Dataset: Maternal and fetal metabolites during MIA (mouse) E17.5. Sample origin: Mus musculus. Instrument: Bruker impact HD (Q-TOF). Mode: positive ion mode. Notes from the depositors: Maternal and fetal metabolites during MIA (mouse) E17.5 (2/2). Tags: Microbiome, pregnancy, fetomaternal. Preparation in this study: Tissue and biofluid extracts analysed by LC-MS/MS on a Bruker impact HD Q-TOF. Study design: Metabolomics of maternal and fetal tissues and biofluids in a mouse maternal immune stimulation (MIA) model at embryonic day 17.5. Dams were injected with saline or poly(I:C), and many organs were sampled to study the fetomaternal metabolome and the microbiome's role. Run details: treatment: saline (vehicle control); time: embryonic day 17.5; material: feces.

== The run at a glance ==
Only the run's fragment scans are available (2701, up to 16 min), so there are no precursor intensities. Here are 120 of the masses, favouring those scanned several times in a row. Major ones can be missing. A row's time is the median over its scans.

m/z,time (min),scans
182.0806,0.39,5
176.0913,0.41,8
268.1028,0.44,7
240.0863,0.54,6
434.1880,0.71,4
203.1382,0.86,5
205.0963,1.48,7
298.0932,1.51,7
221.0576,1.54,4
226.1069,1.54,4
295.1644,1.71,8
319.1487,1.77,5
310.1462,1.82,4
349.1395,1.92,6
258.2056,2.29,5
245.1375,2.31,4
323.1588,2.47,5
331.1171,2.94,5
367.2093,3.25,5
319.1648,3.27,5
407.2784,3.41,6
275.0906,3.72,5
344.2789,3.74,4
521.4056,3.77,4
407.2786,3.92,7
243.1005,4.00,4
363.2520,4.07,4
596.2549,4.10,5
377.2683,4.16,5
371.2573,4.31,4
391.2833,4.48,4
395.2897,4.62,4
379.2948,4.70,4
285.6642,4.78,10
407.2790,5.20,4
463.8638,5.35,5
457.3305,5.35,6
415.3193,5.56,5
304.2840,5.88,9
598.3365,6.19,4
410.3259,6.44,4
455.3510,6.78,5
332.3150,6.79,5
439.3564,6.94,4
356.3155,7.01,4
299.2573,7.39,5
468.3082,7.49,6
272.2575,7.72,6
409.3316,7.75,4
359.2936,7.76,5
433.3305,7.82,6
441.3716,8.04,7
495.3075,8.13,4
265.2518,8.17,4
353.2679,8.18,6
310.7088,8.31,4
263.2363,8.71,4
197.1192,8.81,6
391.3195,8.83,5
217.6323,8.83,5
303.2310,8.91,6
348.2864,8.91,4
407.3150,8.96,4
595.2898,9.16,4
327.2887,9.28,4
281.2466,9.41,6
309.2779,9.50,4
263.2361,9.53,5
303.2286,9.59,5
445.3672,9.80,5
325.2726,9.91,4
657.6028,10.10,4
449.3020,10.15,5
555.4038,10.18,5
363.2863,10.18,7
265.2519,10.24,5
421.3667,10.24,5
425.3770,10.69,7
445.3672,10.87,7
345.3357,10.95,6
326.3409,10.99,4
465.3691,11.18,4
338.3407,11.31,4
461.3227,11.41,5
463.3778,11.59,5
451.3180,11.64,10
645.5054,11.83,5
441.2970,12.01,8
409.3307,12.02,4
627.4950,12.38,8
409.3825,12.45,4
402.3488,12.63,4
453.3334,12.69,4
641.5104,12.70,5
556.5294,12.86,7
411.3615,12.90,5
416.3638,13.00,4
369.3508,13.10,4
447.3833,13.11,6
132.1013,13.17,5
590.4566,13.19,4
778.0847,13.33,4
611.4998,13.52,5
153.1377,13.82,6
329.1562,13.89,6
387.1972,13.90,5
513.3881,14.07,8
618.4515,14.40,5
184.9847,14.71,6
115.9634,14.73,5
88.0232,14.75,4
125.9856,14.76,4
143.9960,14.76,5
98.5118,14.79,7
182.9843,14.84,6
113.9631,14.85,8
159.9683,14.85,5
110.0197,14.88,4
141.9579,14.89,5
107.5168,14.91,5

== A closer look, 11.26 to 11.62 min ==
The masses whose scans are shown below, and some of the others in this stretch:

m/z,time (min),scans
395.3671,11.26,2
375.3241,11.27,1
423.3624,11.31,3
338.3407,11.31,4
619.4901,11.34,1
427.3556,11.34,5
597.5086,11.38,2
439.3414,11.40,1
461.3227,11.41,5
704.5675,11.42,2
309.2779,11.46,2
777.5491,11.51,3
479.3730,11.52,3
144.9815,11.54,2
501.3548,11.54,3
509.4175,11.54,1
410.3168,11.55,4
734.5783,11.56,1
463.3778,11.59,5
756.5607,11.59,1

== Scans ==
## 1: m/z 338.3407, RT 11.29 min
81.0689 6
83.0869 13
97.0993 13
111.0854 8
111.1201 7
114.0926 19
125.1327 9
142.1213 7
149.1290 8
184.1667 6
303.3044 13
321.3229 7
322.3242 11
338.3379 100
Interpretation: Ion formula C22H44NO+; adduct and structure open.

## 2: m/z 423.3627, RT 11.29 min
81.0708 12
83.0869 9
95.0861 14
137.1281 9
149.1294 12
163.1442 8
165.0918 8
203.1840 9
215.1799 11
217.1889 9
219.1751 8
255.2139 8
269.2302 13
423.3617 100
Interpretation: Ion formula C30H47O+; adduct and structure open. A better scan would help confirm this.

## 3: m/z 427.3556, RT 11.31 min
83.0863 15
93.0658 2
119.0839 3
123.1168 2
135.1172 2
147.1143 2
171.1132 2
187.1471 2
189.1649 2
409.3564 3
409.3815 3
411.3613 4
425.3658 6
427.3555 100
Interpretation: Ion formula probably C29H47O2+.

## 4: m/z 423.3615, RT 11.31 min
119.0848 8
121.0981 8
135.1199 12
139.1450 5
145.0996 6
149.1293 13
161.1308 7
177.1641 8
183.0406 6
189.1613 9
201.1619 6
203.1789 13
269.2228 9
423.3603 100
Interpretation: Ion formula C30H47O+; adduct and structure open.

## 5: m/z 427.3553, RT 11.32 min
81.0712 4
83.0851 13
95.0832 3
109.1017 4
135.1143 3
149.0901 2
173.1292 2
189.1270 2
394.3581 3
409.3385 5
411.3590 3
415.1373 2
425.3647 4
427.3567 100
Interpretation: Ion formula probably C29H47O2+.

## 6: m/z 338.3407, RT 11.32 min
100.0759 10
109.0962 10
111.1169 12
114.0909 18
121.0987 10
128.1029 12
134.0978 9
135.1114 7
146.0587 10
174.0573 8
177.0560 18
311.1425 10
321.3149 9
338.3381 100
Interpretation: Ion formula probably C22H44NO+.

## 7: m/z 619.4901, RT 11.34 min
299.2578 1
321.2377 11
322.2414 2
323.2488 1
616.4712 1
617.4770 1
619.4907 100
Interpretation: Ion formula probably C36H68NaO6+.
Peaks:
  299.2578 C18H35O3+
  321.2377 C18H34NaO3+
  619.4907 C36H68NaO6+ precursor

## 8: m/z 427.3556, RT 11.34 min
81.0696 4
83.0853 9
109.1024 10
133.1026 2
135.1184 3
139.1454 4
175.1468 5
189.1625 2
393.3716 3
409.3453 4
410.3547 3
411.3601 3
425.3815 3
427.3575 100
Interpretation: Ion formula C29H47O2+; adduct and structure open.

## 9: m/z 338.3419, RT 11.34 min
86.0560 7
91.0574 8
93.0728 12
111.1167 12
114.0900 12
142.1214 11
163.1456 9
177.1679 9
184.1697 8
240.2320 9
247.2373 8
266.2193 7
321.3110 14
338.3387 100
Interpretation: Ion formula probably C22H44NO+.

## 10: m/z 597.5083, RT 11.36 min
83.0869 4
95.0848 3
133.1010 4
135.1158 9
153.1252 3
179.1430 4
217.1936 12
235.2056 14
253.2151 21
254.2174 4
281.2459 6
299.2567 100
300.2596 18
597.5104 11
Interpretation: Ion formula probably C36H69O6+.
Peaks:
  135.1158 C10H15+
  217.1936 C16H25+
  235.2056 C16H27O+
  253.2151 C16H29O2+
  281.2459 C18H33O2+
  299.2567 C18H35O3+
  597.5104 C36H69O6+ precursor

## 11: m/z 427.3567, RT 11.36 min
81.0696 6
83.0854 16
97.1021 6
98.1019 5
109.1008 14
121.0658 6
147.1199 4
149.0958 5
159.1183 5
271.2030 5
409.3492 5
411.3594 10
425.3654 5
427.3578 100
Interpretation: Ion formula C29H47O2+; adduct and structure open.

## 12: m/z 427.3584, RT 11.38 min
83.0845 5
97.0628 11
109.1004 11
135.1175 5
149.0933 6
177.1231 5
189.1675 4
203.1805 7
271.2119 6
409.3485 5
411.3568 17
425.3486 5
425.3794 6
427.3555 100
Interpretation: Ion formula C29H47O2+; adduct and structure open. A better scan would help confirm this.

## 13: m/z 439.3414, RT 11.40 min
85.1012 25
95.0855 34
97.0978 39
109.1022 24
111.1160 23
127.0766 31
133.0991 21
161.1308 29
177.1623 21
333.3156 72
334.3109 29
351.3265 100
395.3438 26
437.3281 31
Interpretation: Small ions: 111.1160 C8H15+, 95.0855 C7H11+, 85.1012 C6H13+. No confident formula. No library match.

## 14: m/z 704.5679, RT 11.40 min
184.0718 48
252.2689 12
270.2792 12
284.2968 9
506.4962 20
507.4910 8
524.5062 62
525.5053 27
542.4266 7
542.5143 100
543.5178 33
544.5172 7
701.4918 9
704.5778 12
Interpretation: Losses from the precursor: C6H10O5 to 542.5143, C6H12O6 to 524.5062. No confident formula. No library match.

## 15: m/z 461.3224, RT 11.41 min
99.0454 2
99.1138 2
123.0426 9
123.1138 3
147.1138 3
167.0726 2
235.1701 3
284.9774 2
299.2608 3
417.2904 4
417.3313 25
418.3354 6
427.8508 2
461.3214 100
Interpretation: Losses from the precursor: CO2 to 417.3313. No confident formula. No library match.

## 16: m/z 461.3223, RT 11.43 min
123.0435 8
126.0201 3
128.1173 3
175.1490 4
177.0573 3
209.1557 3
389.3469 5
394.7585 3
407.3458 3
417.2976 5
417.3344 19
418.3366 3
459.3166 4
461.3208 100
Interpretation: No confident formula. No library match.

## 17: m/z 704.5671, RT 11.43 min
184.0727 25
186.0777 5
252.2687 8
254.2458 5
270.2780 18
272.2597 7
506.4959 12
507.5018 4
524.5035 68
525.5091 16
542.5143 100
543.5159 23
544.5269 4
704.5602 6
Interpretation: Likely formula C39H77NO9 ([M+H]+, ion C39H78NO9+). Likely class: Sphingolipids.
Peaks:
  252.2687 C17H34N+
  254.2458 C16H32NO+
  270.2780 C17H36NO+
  524.5035 C33H66NO3+
  542.5143 C33H68NO4+
  544.5269 C33H70NO4+
  704.5602 C39H78NO9+ precursor

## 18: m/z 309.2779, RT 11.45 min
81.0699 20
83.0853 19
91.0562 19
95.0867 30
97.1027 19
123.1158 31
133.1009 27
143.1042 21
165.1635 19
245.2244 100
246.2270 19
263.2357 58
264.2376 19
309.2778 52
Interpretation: Likely the lipid FA 18:2 ethyl ester (C20H36O2, [M+H]+).

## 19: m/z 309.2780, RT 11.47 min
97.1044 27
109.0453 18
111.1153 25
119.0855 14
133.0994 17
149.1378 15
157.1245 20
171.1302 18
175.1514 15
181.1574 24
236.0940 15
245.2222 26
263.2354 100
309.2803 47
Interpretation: Likely the lipid FA 18:2 ethyl ester (C20H36O2, [M+H]+). Some main peaks are unassigned, so the spectrum may be mixed.

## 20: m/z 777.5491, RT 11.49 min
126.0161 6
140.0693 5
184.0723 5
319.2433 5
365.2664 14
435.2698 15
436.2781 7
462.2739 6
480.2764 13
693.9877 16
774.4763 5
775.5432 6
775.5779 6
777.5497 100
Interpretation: No confident formula. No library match.

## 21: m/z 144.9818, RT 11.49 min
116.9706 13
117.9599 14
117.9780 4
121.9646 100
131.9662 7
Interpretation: Reads as inorganic or metal-containing ion.

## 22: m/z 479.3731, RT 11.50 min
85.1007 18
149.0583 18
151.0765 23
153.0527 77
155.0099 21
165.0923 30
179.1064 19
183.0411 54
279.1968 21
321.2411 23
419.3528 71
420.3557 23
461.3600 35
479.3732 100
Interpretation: Ion formula C29H51O5+; adduct and structure open.

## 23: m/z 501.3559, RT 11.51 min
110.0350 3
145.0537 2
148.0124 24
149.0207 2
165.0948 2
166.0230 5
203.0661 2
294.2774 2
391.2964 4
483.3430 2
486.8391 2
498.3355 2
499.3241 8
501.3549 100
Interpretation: Likely formula C29H50O5 ([M+Na]+, ion C29H50NaO5+). This ion alone may not settle the call.
Peaks:
  110.0350 C6H6O2+•
  148.0124 C6H5NaO3+•
  149.0207 C6H6NaO3+
  203.0661 C10H12NaO3+
  483.3430 C29H48NaO4+ (H2O lost)
  501.3549 C29H50NaO5+ precursor

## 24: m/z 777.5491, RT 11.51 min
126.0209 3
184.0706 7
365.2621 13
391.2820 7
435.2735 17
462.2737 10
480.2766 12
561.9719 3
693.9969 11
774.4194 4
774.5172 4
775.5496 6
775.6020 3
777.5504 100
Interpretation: No confident formula. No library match.

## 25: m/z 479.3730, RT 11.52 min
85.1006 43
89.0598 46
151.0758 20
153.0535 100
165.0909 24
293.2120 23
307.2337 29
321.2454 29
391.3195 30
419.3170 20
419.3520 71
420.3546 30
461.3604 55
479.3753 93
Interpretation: Appears at about the same time as scan 23, and together they fit one molecule, C29H50O5, as [M+Na]+ there and [M+H]+ here. Going by this scan only: Losses from the precursor: H2O to 461.3604, C2H4O2 to 419.3520. Small ions: 151.0758 C9H11O2+, 89.0598 C4H9O2+, 85.1006 C6H13+. No confident formula. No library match.

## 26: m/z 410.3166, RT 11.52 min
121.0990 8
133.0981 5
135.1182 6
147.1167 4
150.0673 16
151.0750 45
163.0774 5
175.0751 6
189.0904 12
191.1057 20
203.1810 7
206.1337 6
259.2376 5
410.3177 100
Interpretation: Small ions: 147.1167 C11H15+. No confident formula. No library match.

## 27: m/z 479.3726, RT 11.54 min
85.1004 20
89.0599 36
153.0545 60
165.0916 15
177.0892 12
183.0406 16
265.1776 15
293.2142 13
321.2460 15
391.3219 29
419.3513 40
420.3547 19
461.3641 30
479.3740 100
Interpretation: Elutes with scan 23, and together they fit one molecule, C29H50O5, as [M+Na]+ there and [M+H]+ here. That would make the ion C29H51O5+.
Peaks:
  85.1004 C6H13+
  153.0545 C8H9O3+
  177.0892 C11H13O2+
  265.1776 C16H25O3+
  419.3513 C27H47O3+ (C2H4O2 lost)
  479.3740 C29H51O5+ precursor

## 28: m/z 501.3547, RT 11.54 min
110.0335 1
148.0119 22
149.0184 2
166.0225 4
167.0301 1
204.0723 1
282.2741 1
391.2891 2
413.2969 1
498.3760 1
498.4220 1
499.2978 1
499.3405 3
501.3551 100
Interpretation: Likely formula C29H50O5 ([M+Na]+, ion C29H50NaO5+). This ion alone may not settle the call.
Peaks:
  148.0119 C6H5NaO3+•
  167.0301 C6H8NaO4+
  501.3551 C29H50NaO5+ precursor

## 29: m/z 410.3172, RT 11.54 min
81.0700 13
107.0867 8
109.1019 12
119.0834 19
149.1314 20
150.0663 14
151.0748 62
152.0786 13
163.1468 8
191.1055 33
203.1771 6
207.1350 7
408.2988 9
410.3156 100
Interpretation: Small ions: 163.1468 C12H19+, 149.1314 C11H17+, 81.0700 C6H9+. No confident formula. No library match.

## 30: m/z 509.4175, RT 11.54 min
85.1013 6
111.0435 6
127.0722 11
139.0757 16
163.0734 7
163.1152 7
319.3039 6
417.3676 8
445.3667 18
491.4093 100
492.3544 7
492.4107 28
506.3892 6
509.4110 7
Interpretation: Ion formula C31H57O5+; adduct and structure open. A better scan would help confirm this.
Peaks:
  85.1013 C6H13+
  111.0435 C6H7O2+
  139.0757 C8H11O2+
  445.3667 C29H49O3+
  491.4093 C31H55O4+ (H2O lost)

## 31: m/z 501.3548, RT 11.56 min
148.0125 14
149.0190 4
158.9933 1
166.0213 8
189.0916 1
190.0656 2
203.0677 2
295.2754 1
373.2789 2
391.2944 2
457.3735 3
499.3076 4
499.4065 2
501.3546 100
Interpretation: Ion formula C29H50NaO5+; adduct and structure open. This ion alone may not settle the call.

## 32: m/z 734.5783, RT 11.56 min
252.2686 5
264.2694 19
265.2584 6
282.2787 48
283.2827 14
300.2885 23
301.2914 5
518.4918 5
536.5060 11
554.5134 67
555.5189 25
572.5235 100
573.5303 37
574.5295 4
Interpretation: Likely formula C40H79NO10 ([M+H]+, ion C40H80NO10+).
Peaks:
  252.2686 C17H34N+
  282.2787 C18H36NO+
  300.2885 C18H38NO2+
  554.5134 C34H68NO4+
  572.5235 C34H70NO5+

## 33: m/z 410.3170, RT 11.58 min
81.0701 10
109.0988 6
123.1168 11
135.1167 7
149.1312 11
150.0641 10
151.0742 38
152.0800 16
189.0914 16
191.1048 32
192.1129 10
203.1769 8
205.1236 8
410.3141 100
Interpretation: Small ions: 149.1312 C11H17+, 135.1167 C10H15+, 123.1168 C9H15+, 81.0701 C6H9+. No confident formula. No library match.

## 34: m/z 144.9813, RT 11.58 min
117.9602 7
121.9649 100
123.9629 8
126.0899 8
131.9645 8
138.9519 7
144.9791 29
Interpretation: Reads as inorganic or metal-containing ion.

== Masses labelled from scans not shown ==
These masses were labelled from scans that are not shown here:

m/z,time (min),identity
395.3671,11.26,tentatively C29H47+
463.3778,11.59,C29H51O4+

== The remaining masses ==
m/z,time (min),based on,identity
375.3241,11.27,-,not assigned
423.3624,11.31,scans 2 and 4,probably C30H47O+
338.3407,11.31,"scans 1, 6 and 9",probably C22H44NO+
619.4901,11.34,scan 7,tentatively C36H68NaO6+
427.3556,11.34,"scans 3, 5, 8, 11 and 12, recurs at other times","tentatively C29H47O2+ (perhaps background, or a peak's tail)"
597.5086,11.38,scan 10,tentatively C36H69O6+
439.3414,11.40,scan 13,not assigned
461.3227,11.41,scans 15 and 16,not assigned
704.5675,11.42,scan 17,probably C39H77NO9 [M+H]+
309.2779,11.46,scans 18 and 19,"likely FA 18:2 ethyl ester, C20H36O2 [M+H]+"
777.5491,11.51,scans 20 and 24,not assigned
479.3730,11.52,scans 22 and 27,probably C29H50O5 [M+H]+
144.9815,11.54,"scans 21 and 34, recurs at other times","probably an inorganic or metal-containing ion (perhaps background, or a peak's tail)"
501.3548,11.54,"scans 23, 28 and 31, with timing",probably [M+Na]+ of the molecule that gives 479.3730 (C29H50O5)
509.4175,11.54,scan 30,probably C31H57O5+
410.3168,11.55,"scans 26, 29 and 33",not assigned
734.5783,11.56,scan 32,probably C40H79NO10 [M+H]+
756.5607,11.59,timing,probably [M+Na]+ of the molecule that gives 734.5783 (C40H79NO10)

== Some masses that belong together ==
- At 11.52 min, 2 masses probably come from one molecule, C29H50O5: 479.3730 [M+H]+ and 501.3548 [M+Na]+.
- At 11.56 min, 2 masses probably come from one molecule, C40H79NO10: 734.5783 [M+H]+ and 756.5607 [M+Na]+.